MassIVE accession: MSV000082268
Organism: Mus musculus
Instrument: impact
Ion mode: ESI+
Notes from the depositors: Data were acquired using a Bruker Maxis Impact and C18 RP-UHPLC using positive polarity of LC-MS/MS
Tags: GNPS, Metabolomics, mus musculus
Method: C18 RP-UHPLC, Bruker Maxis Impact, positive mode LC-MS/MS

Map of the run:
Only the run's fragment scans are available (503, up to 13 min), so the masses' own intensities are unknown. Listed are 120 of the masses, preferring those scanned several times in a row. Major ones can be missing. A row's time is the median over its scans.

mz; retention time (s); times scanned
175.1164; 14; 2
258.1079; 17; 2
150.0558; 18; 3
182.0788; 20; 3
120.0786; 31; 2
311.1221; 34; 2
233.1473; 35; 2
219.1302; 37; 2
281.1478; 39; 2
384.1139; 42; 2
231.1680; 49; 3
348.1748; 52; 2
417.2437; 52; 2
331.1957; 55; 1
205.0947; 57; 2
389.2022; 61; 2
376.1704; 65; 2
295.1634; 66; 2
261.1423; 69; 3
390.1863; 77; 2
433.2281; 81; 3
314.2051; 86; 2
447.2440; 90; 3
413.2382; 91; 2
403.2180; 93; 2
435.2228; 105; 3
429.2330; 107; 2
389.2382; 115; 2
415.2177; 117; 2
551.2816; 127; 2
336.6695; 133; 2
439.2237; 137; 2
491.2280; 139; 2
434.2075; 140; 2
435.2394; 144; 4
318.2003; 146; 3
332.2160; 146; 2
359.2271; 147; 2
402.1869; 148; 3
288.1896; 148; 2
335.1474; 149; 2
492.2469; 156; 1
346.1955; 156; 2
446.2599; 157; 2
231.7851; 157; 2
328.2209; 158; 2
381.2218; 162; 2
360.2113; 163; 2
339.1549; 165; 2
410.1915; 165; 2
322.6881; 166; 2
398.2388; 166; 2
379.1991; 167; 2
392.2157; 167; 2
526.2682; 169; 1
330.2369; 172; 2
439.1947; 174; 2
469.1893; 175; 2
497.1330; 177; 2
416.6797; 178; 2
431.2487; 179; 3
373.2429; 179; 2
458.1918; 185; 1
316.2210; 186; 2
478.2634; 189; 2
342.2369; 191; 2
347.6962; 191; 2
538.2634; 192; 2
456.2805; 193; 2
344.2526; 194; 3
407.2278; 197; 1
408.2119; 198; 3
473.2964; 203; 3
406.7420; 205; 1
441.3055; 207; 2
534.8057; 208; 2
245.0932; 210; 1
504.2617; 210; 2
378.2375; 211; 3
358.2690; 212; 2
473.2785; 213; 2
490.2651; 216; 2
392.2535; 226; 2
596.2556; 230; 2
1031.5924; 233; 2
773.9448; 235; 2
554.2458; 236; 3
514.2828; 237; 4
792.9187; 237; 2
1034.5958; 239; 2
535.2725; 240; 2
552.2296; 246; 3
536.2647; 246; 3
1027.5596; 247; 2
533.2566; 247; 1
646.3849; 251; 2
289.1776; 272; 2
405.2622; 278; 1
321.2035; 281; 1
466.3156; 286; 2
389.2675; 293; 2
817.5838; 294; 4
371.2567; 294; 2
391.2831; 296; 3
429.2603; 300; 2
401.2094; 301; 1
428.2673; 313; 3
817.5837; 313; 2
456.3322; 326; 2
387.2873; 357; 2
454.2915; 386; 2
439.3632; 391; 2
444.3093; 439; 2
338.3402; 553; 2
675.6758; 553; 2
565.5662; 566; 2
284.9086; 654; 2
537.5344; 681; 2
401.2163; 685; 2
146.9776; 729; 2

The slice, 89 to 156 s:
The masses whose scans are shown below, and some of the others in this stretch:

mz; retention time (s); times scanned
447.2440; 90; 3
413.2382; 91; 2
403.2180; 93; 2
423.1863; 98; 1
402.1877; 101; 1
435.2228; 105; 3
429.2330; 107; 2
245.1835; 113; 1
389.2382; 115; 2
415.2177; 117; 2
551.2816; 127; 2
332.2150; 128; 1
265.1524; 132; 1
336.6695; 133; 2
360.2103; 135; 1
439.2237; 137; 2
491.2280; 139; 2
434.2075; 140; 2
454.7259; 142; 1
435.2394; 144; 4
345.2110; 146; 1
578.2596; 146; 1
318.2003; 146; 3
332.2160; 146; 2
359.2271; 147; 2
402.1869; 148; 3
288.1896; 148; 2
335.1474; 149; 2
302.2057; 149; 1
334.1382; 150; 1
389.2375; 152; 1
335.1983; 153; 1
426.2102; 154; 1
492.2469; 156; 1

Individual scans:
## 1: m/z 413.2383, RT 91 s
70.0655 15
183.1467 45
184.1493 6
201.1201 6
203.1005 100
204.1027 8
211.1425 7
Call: Ion C19H33N4O6+, likely [M+H]+ of C19H32N4O6; structure open. Likely class: Polypeptides.
Ranked candidates for C19H32N4O6 [M+H]+:
  CCC(C)C(NC(=O)C1CCCN1)C(=O)N1CCCC1C(=O)NC(CO)C(=O)O (in silico) 0.11
  CC(C)CC(NC(=O)C1CCCN1)C(=O)N1CCCC1C(=O)NC(CO)C(=O)O (in silico) 0.04
  not listed 0.85

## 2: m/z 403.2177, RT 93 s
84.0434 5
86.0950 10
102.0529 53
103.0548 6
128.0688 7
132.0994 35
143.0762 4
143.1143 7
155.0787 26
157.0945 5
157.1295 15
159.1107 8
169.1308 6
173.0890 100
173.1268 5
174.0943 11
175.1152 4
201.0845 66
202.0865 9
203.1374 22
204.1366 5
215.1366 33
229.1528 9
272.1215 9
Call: Ion C17H31N4O7+, likely [M+H]+ of C17H30N4O7; structure open. Likely class: Polypeptides.

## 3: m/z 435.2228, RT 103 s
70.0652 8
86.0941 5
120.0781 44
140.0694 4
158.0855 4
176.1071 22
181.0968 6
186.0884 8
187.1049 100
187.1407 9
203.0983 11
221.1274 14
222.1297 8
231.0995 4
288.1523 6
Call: Ion C21H31N4O6+, likely [M+H]+ of C21H30N4O6; structure open. Likely class: Polypeptides.
Ranked candidates for C21H30N4O6 [M+H]+:
  CC(NC(=O)C1CCCN1C(=O)C(NC(=O)C(N)Cc1ccccc1)C(C)O)C(=O)O (in silico) 0.21
  not listed 0.79

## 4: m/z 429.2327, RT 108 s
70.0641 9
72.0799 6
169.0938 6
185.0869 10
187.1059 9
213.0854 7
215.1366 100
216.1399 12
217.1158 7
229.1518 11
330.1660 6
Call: Ion C19H33N4O7+, likely [M+H]+ of C19H32N4O7; structure open. Likely class: Polypeptides.
Ranked candidates for C19H32N4O7 [M+H]+:
  CC(C)C(N)C(=O)NC(CC(=O)O)C(=O)N1CCCC1C(=O)NC(C(=O)O)C(C)C (in silico) 0.16
  not listed 0.84

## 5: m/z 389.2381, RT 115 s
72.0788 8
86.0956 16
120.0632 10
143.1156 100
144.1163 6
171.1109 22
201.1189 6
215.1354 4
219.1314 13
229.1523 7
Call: Ion C17H33N4O6+, likely [M+H]+ of C17H32N4O6; structure open.

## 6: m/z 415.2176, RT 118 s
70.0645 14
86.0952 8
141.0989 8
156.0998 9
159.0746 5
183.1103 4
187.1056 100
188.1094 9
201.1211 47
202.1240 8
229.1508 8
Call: Ion C18H31N4O7+, likely [M+H]+ of C18H30N4O7; structure open. Likely class: Polypeptides.
Ranked candidates for C18H30N4O7 [M+H]+:
  CCC(C)C(NC(=O)C(N)CC(=O)O)C(=O)N1CCCC1C(=O)NC(C)C(=O)O (in silico) 0.08
  CC(C)CC(NC(=O)C(N)CC(=O)O)C(=O)N1CCCC1C(=O)NC(C)C(=O)O (in silico) 0.04
  not listed 0.88

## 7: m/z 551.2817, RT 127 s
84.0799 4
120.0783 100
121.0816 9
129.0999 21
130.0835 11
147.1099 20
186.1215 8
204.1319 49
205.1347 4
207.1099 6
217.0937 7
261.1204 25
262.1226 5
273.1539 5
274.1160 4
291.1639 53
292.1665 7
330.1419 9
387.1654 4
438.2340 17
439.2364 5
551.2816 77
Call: Ion C25H39N6O8+, likely [M+H]+ of C25H38N6O8; structure open. Likely class: Polypeptides.
Ranked candidates for C25H38N6O8 [M+H]+:
  CC(=O)NC(C)C(=O)NC(Cc1ccccc1)C(=O)NC(CO)C(=O)NCC(=O)NC(CCCCN)C(=O)O (in silico) 0.23
  not listed 0.77

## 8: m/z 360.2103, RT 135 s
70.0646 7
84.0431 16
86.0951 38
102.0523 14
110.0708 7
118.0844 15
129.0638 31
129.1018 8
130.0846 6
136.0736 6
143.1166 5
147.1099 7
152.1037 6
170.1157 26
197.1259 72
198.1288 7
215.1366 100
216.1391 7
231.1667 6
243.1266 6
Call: Ion C16H30N3O6+, likely [M+H]+ of C16H29N3O6; structure open.
Ranked candidates for C16H29N3O6 [M+H]+:
  Glu-Ile-Val, CCC(C)C(NC(=O)C(N)CCC(=O)O)C(=O)NC(C(=O)O)C(C)C 0.12
  Glu-Leu-Val, CC(C)CC(NC(=O)C(N)CCC(=O)O)C(=O)NC(C(=O)O)C(C)C 0.08
  not listed 0.80

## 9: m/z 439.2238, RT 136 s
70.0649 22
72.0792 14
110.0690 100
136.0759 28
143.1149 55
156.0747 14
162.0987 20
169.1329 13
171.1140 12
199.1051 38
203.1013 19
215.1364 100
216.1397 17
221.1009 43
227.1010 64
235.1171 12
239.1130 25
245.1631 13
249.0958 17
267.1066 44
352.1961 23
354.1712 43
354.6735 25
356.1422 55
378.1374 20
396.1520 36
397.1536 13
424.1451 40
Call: Low-mass fragments fit 169.1329 C9H17N2O+, 72.0792 C4H10N+, 70.0649 C4H8N+. Often a marker: 70.0649 (proline immonium); isomers are possible. No formula scored well. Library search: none.

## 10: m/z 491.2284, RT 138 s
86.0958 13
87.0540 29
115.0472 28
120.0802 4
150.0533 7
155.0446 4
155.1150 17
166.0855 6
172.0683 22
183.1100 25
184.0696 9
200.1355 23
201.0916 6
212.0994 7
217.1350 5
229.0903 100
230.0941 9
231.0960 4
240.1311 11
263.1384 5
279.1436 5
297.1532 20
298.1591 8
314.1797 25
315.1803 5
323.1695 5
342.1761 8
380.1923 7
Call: Ion C19H35N6O7S+, likely [M+H]+ of C19H34N6O7S; structure open. Likely class: Polypeptides.

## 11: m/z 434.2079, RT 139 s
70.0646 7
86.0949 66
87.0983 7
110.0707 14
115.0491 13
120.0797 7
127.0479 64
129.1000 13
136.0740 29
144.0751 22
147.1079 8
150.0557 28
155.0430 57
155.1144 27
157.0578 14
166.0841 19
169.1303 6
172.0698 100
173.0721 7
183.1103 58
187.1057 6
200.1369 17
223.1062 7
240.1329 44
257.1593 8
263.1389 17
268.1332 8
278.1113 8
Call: Ion C17H32N5O6S+, likely [M+H]+ of C17H31N5O6S; structure open.

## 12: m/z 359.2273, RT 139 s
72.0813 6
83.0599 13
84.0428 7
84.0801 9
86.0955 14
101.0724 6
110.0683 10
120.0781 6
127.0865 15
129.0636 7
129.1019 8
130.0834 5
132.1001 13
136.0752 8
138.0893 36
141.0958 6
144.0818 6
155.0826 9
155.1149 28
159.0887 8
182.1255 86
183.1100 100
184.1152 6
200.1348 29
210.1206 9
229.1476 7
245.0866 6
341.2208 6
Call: [M+H]+ of C16H30N4O5; a weak lead is Gln-Val-Leu, CC(C)CC(NC(=O)C(NC(=O)C(N)CCC(N)=O)C(C)C)C(=O)O or something close to it.
Ranked candidates for C16H30N4O5 [M+H]+:
  Gln-Val-Leu, CC(C)CC(NC(=O)C(NC(=O)C(N)CCC(N)=O)C(C)C)C(=O)O 0.37
  Gln-Val-Ile, CCC(C)C(NC(=O)C(NC(=O)C(N)CCC(N)=O)C(C)C)C(=O)O 0.11
  not listed 0.52

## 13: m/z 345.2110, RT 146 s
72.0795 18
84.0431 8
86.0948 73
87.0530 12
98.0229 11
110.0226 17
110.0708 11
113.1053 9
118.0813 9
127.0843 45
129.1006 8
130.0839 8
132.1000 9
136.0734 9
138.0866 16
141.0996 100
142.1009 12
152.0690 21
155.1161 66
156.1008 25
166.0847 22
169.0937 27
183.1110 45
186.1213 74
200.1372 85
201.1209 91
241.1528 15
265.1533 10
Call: Ion C15H29N4O5+, likely [M+H]+ of C15H28N4O5; structure open.
Ranked candidates for C15H28N4O5 [M+H]+:
  Asn-Leu-Val, CC(C)CC(NC(=O)C(N)CC(N)=O)C(=O)NC(C(=O)O)C(C)C 0.07
  Asn-Val-Leu, CC(C)CC(NC(=O)C(NC(=O)C(N)CC(N)=O)C(C)C)C(=O)O 0.05
  Leu-Asn-Val, CC(C)CC(N)C(=O)NC(CC(N)=O)C(=O)NC(C(=O)O)C(C)C 0.04
  not listed 0.84

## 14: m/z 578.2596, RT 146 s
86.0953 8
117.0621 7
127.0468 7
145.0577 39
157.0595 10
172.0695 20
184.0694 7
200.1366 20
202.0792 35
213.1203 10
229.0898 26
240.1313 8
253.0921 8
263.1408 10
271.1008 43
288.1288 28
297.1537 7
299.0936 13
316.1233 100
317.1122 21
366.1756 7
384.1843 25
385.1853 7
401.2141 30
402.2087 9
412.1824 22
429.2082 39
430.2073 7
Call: Ion C22H40N7O9S+, likely [M+H]+ of C22H39N7O9S; structure open. Likely class: Polypeptides.

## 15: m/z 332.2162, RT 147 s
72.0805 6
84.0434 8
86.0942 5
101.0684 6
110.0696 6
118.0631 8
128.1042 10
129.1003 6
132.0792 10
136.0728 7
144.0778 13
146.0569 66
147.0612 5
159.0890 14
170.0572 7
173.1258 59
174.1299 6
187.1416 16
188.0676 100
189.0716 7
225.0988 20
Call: Tentative composition C15H30N3O5+.

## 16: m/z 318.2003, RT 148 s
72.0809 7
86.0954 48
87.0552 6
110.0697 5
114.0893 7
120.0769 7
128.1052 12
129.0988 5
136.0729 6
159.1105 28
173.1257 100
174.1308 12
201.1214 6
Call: Ion C14H28N3O5+, likely [M+H]+ of C14H27N3O5; structure open. Likely class: Carboxylic acids and derivatives.
Ranked candidates for C14H27N3O5 [M+H]+:
  Ser-Leu-Val, CC(C)CC(NC(=O)C(N)CO)C(=O)NC(C(=O)O)C(C)C 0.19
  Ser-Ile-Val, CCC(C)C(NC(=O)C(N)CO)C(=O)NC(C(=O)O)C(C)C 0.11
  not listed 0.70

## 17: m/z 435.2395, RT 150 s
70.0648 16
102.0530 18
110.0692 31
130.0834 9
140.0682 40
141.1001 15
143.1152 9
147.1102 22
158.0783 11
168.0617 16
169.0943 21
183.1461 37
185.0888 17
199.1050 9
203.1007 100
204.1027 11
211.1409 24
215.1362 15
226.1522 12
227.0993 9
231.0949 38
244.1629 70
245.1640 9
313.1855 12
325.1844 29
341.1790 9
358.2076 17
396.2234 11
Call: Probably not a sample metabolite as such: magnesium adduct ion, MgC15H38N3O8Na+.

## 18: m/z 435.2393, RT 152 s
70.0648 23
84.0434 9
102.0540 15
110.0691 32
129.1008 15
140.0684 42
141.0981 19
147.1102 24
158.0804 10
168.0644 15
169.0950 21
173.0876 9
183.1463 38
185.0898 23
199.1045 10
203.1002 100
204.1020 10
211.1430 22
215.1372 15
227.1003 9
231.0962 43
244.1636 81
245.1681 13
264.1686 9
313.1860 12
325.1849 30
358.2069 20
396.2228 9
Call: Probably not a sample metabolite as such: magnesium adduct ion, MgC15H38N3O8Na+.

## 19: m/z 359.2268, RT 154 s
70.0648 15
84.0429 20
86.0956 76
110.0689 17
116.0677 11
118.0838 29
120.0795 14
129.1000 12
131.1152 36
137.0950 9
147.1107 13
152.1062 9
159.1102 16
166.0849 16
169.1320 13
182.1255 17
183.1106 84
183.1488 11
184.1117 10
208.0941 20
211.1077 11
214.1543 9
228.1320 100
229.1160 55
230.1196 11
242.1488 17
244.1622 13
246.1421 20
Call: Ion C16H31N4O5+, likely [M+H]+ of C16H30N4O5; structure open. Likely class: Carboxylic acids and derivatives.
Ranked candidates for C16H30N4O5 [M+H]+:
  Ile-Gln-Val, CCC(C)C(N)C(=O)NC(CCC(N)=O)C(=O)NC(C(=O)O)C(C)C 0.19
  Leu-Gln-Val, CC(C)CC(N)C(=O)NC(CCC(N)=O)C(=O)NC(C(=O)O)C(C)C 0.09
  not listed 0.72

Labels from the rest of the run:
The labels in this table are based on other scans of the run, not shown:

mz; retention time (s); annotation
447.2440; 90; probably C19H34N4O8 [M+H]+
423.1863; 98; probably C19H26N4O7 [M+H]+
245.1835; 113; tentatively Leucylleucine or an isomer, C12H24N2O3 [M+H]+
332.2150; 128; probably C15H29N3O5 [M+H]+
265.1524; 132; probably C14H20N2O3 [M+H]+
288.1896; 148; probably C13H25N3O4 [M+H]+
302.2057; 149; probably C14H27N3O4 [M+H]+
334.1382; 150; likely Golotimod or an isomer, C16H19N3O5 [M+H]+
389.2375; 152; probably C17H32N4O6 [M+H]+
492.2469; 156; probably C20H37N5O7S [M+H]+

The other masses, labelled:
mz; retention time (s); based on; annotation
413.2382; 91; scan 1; probably C19H32N4O6 [M+H]+
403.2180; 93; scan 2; probably C17H30N4O7 [M+H]+
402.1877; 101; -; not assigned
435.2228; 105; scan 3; probably C21H30N4O6 [M+H]+
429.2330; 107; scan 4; probably C19H32N4O7 [M+H]+
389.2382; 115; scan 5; probably C17H32N4O6 [M+H]+
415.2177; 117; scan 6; probably C18H30N4O7 [M+H]+
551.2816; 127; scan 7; probably C25H38N6O8 [M+H]+
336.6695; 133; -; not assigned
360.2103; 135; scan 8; probably C16H29N3O6 [M+H]+
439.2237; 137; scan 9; not assigned
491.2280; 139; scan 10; probably C19H34N6O7S [M+H]+
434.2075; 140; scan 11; probably C17H31N5O6S [M+H]+
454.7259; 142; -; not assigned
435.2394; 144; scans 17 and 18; probably a magnesium adduct ion
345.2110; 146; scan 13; probably C15H28N4O5 [M+H]+
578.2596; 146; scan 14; probably C22H39N7O9S [M+H]+
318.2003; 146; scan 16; probably C14H27N3O5 [M+H]+
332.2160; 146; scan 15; tentatively C15H30N3O5+
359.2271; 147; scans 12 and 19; tentatively Gln-Val-Leu or an isomer, C16H30N4O5 [M+H]+
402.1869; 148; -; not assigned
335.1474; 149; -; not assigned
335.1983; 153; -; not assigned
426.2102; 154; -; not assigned